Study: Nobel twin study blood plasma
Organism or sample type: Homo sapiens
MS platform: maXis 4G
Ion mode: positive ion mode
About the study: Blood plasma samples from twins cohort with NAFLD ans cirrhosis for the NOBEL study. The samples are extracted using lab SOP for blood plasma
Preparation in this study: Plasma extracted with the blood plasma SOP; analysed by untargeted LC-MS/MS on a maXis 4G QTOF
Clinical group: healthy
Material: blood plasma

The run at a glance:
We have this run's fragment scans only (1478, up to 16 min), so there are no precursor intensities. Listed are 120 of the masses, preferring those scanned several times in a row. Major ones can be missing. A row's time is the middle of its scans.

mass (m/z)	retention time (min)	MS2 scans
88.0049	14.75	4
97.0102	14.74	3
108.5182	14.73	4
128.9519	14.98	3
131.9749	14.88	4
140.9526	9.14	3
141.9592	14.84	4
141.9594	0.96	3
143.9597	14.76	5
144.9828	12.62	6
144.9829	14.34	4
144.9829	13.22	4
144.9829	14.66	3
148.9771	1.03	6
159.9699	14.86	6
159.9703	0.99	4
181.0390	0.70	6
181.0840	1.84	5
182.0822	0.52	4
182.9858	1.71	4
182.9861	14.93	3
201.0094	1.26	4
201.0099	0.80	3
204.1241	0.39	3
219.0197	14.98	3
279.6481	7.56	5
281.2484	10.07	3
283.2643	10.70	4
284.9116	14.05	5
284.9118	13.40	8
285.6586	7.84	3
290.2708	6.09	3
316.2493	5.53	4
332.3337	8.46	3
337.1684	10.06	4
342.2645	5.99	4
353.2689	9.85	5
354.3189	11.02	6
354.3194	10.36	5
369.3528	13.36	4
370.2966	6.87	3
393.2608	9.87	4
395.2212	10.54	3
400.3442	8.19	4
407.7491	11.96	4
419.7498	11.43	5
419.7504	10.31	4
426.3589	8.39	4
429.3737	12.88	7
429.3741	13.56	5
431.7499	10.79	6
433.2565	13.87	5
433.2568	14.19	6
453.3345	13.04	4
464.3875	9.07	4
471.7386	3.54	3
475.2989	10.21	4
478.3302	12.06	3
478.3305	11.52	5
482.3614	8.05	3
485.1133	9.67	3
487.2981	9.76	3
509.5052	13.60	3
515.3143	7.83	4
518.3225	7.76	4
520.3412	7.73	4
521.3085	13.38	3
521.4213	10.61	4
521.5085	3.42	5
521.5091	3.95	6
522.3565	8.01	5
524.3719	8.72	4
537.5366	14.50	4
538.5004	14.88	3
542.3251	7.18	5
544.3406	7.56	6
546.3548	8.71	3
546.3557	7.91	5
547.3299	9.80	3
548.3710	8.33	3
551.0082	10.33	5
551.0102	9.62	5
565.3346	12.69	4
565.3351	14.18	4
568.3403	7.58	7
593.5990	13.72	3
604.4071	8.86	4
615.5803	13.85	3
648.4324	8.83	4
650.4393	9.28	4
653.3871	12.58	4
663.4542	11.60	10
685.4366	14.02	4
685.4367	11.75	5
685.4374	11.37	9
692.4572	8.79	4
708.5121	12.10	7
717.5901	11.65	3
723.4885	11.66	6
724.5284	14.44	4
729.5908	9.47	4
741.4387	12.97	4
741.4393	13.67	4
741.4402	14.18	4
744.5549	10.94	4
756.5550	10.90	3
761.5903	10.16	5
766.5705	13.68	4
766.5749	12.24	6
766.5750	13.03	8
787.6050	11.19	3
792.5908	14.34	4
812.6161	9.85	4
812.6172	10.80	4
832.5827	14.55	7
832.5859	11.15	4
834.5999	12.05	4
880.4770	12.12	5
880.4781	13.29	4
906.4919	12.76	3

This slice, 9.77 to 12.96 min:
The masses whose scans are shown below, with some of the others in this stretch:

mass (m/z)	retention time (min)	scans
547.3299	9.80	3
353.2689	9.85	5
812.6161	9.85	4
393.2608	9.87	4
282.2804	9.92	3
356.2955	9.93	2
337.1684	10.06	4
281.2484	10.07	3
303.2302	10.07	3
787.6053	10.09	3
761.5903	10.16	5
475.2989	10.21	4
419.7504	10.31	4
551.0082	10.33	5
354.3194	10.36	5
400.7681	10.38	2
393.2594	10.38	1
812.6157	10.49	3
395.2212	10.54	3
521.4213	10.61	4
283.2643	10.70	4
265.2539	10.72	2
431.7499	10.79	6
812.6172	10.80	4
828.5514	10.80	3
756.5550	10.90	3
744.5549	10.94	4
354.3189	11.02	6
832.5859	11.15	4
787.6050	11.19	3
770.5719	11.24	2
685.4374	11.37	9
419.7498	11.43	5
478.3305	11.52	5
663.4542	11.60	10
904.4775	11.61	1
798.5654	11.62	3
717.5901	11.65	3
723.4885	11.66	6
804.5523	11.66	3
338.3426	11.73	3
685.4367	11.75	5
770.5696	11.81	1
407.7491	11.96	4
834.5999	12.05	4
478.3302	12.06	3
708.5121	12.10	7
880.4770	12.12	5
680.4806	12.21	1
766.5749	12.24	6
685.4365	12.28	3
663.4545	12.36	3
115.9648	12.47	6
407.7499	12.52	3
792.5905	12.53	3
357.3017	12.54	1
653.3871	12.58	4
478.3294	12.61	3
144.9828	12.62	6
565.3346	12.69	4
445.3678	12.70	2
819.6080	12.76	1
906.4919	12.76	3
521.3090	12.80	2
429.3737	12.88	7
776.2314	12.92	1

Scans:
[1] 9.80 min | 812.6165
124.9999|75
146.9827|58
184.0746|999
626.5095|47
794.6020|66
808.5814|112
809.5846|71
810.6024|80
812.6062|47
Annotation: Ion formula C46H87NO8P+; adduct and structure open.

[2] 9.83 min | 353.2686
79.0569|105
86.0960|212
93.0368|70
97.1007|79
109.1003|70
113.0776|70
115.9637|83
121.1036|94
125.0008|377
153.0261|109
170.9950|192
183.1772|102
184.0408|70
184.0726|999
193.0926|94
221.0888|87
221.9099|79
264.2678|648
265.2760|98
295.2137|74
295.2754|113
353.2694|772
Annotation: Low-mass fragments fit 109.1003 C8H13+, 97.1007 C7H13+, 86.0960 C5H12N+.

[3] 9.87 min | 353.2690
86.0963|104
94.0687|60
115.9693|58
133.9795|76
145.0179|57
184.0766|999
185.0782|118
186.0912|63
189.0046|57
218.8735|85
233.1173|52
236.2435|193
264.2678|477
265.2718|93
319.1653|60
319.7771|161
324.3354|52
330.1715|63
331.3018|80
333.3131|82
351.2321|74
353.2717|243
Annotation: Low-mass fragments fit 86.0963 C5H12N+.

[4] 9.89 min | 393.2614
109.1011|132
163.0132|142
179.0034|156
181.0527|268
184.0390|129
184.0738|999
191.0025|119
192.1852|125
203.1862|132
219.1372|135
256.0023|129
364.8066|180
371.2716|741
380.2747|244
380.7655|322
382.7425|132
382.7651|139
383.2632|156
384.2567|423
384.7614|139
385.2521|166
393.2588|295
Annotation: Low-mass fragments fit 109.1011 C8H13+.

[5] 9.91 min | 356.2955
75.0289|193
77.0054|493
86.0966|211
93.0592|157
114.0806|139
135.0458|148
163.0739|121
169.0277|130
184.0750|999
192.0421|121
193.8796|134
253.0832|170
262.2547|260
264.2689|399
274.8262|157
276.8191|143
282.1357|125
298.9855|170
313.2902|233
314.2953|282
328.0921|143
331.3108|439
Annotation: Mass differences fit HNCO to 313.2902. Low-mass fragments fit 86.0966 C5H12N+.

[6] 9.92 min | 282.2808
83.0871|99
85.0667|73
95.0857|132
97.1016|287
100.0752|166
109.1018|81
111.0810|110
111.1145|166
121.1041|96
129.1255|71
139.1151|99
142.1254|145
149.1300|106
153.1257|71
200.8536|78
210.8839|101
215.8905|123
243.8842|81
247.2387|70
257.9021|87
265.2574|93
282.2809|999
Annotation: Ion formula C18H36NO+; adduct and structure open. This scan alone may not settle the call.

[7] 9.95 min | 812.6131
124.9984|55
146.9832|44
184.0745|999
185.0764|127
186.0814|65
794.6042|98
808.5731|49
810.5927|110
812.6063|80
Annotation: Tentative composition C46H87NO8P+.

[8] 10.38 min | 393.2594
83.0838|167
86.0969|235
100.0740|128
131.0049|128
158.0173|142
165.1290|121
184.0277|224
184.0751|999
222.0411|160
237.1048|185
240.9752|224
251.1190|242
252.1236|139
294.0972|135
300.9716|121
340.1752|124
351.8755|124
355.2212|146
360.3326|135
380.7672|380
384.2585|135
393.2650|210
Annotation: Low-mass fragments fit 86.0969 C5H12N+.

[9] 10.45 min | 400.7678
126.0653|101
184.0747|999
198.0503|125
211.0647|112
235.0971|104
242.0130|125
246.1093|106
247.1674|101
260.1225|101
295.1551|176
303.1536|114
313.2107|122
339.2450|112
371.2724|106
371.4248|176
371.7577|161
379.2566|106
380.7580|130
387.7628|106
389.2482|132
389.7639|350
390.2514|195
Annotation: Low-mass fragments fit 126.0653 C5H8N3O+.

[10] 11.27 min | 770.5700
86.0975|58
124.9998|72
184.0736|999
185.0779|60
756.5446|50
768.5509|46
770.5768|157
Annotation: Tentative composition C43H81NO8P+. The call may need more than this one scan. Confidence 0.53.
Peaks: 124.9998: C2H6O4P+; 184.0736: C5H15NO4P+; 770.5768: precursor

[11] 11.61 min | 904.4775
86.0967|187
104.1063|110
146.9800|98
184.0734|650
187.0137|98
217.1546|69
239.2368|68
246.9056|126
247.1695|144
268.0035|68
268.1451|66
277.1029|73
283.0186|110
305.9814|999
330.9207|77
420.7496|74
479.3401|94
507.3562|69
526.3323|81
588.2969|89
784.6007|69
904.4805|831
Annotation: Low-mass fragments fit 104.1063 C5H14NO+, 86.0967 C5H12N+.

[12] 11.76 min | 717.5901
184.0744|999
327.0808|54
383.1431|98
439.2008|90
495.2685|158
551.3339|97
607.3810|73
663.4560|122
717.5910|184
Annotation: Level 3: SM 35:1;O2 | C40H81N2O6P | [M+H]+.

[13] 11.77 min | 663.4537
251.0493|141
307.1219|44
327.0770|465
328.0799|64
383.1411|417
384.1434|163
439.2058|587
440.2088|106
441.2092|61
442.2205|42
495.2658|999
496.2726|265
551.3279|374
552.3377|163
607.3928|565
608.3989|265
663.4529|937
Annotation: C42H63O4P, seen as [M+H]+. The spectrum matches Tris(2,4-di-tert-butylphenyl)phosphate, CC(C)(C)c1ccc(OP(=O)(Oc2ccc(C(C)(C)C)cc2C(C)(C)C)Oc2ccc(C(C)(C)C)cc2C(C)(C)C)c(C(C)(C)C)c1 (MSI level 2). (Organic phosphoric acids and derivatives).
Peaks: 327.0770: C18H16O4P+; 383.1411: C22H24O4P+; 495.2658: C30H40O4P+; 496.2726: C30H41O4P+•; 551.3279: C34H48O4P+; 552.3377: C34H49O4P+•; 607.3928: C38H56O4P+ (C4H8 lost); 663.4529: precursor

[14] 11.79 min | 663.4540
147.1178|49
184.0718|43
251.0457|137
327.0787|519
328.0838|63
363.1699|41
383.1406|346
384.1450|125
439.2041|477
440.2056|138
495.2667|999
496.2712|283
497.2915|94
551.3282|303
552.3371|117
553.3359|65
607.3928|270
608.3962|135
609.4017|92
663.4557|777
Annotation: Formula C42H63O4P, ion [M+H]+. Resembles Tris(2,4-di-tert-butylphenyl)phosphate (CC(C)(C)c1ccc(OP(=O)(Oc2ccc(C(C)(C)C)cc2C(C)(C)C)Oc2ccc(C(C)(C)C)cc2C(C)(C)C)c(C(C)(C)C)c1) but not peak for peak; possibly an isomer. Class: Organic acids and derivatives > Organic phosphoric acids and derivatives.
Peaks: 383.1406: C22H24O4P+; 439.2041: C26H32O4P+; 495.2667: C30H40O4P+; 551.3282: C34H48O4P+; 552.3371: C34H49O4P+•; 607.3928: C38H56O4P+ (C4H8 lost); 608.3962: C38H57O4P+•; 663.4557: precursor

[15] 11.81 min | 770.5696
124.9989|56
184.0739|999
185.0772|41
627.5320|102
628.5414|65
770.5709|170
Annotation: Tentative composition C43H81NO8P+. Confidence 0.88. Likely class: Glycerophospholipids.
Peaks: 124.9989: C2H6O4P+; 184.0739: C5H15NO4P+; 627.5320: C41H71O4+; 628.5414: C37H75NO4P+; 770.5709: precursor

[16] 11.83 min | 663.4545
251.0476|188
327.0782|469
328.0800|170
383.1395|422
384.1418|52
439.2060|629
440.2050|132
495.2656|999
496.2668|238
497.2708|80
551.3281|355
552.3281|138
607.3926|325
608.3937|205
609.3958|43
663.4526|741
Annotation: C42H63O4P, seen as [M+H]+. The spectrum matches Tris(2,4-di-tert-butylphenyl)phosphate, CC(C)(C)c1ccc(OP(=O)(Oc2ccc(C(C)(C)C)cc2C(C)(C)C)Oc2ccc(C(C)(C)C)cc2C(C)(C)C)c(C(C)(C)C)c1 (MSI level 2). Belongs to Organic acids and derivatives / Organic phosphoric acids and derivatives.
Peaks: 327.0782: C18H16O4P+; 383.1395: C22H24O4P+; 495.2656: C30H40O4P+; 551.3281: C34H48O4P+; 607.3926: C38H56O4P+ (C4H8 lost); 663.4526: precursor

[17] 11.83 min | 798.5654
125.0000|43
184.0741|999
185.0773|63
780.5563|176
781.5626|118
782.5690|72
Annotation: [M+H]+ of PC 36:4;O, C44H80NO9P. Confidence 0.94.
Peaks: 125.0000: C2H6O4P+; 184.0741: C5H15NO4P+; 780.5563: C44H79NO8P+ (H2O lost); 781.5626: C44H80NO8P+•

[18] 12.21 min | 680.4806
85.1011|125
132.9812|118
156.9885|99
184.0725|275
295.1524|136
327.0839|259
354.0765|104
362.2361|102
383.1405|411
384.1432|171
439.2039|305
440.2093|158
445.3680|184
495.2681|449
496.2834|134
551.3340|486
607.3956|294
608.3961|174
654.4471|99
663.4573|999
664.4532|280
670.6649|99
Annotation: Tentative composition C42H67NO4P+.

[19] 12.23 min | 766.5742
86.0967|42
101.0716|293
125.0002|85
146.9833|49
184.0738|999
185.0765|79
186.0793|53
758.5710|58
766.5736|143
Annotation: Ion formula C44H81NO7P+; adduct and structure open. Confidence 0.98. Likely class: Glycerophospholipids. This scan alone may not settle the call.
Peaks: 86.0967: C5H12N+; 125.0002: C2H6O4P+; 146.9833: C4H4O4P+; 184.0738: C5H15NO4P+; 766.5736: precursor

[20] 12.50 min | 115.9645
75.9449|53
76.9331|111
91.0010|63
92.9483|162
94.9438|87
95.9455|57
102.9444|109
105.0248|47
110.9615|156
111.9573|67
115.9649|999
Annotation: Likely inorganic or metal-containing ion. Confidence 0.80.

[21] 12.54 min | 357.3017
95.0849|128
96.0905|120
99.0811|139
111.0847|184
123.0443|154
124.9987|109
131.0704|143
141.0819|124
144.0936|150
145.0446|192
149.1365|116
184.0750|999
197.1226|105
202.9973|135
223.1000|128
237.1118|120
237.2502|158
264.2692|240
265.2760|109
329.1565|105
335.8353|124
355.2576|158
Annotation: Low-mass fragments fit 131.0704 C6H11O3+, 123.0443 C7H7O2+, 99.0811 C6H11O+, 95.0849 C7H11+.

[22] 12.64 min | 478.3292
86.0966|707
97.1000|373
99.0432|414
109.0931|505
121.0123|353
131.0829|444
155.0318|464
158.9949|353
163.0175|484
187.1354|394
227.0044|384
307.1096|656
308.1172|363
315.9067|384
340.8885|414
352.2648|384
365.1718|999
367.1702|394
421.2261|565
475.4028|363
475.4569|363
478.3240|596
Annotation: Tentative composition C24H49NO6P+.

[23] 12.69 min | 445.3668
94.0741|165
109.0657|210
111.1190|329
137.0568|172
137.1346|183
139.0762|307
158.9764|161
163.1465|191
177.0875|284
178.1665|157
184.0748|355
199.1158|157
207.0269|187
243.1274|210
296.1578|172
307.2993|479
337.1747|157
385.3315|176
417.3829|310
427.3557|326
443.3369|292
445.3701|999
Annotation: Mass differences fit H2O to 427.3557. Low-mass fragments fit 139.0762 C8H11O2+.

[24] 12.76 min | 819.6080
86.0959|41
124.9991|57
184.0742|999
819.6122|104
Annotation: Likely the lipid PC O-40:7 (C48H84NO7P, [M+H]+). The selected precursor is its M+1 isotope peak. Confidence 0.74.

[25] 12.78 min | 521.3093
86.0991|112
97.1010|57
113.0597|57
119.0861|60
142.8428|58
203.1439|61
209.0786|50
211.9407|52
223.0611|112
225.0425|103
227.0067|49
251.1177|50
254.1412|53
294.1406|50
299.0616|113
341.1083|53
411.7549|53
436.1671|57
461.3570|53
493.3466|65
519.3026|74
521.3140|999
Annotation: Low-mass fragments fit 119.0861 C9H11+, 97.1010 C7H13+.

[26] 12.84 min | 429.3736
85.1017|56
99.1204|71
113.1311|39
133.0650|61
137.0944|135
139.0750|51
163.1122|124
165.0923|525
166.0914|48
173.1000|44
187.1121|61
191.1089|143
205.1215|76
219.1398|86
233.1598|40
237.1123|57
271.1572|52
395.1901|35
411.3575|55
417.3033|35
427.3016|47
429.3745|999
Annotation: Ion formula C29H49O2+; adduct and structure open.

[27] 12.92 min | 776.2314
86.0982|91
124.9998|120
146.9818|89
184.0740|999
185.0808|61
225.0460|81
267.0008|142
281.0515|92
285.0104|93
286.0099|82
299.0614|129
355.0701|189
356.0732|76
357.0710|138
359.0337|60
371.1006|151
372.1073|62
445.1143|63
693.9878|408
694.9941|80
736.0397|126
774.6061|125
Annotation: Likely siloxane background ion. Confidence 0.95.

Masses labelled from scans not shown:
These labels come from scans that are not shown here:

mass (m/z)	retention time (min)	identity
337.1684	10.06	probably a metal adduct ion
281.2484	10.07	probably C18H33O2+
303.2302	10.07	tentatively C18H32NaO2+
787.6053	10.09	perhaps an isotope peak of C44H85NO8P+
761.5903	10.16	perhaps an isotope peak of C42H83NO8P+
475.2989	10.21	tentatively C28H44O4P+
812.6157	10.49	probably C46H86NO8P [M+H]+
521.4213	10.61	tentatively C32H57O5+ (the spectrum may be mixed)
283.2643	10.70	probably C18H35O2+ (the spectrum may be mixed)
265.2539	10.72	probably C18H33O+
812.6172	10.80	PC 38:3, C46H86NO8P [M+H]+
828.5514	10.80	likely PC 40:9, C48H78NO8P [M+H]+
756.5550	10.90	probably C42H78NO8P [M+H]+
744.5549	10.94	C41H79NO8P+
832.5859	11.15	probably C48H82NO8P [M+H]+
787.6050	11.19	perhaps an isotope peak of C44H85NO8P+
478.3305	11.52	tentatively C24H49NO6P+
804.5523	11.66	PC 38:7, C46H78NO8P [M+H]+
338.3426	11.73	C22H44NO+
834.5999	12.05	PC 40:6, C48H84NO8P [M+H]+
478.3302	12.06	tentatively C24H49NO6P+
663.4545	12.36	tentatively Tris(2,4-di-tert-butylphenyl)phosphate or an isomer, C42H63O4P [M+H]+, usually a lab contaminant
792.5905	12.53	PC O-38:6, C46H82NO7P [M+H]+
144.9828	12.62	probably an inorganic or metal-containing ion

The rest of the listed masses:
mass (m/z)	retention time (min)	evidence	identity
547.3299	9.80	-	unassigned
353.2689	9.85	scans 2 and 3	unassigned
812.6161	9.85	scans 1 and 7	probably C46H87NO8P+
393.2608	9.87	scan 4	unassigned
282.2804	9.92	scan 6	probably C18H36NO+
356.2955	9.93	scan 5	unassigned
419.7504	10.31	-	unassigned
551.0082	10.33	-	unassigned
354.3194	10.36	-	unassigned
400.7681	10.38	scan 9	unassigned
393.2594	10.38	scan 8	unassigned
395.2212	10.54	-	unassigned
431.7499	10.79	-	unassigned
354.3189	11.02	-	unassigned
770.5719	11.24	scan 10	tentatively C43H81NO8P+
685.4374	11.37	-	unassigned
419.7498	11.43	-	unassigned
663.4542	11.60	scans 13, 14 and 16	putatively Tris(2,4-di-tert-butylphenyl)phosphate, C42H63O4P [M+H]+, usually a lab contaminant
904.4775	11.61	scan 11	unassigned
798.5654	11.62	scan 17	PC 36:4;O, C44H80NO9P [M+H]+
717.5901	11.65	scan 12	SM 35:1;O2, C40H81N2O6P [M+H]+
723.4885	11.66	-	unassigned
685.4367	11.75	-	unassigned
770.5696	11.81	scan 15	tentatively C43H81NO8P+
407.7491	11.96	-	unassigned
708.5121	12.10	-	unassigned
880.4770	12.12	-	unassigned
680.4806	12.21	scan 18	tentatively C42H67NO4P+
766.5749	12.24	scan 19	probably C44H81NO7P+
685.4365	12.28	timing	probably [M+Na]+ of the molecule that gives 663.4545 (tentatively Tris(2,4-di-tert-butylphenyl)phosphate or an isomer), usually a lab contaminant
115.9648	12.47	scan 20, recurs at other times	probably an inorganic or metal-containing ion (perhaps background, or a peak's tail)
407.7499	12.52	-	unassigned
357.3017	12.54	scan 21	unassigned
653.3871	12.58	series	likely an ethoxylated polymer, one of a series 44.026 Da apart in neutral mass
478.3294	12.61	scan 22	tentatively C24H49NO6P+
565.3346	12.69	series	likely an ethoxylated polymer, one of a series 44.026 Da apart in neutral mass
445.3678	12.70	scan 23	unassigned
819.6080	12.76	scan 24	perhaps an isotope peak of C48H85NO7P+
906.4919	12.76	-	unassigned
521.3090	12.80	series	likely an ethoxylated polymer, one of a series 44.026 Da apart in neutral mass
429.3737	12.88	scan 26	probably C29H49O2+
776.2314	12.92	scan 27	probably a siloxane background ion

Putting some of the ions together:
- At 12.36 min, 2 masses probably come from one molecule, tentatively Tris(2,4-di-tert-butylphenyl)phosphate or an isomer (C42H63O4P), usually a lab contaminant: 663.4545 [M+H]+ and 685.4365 [M+Na]+.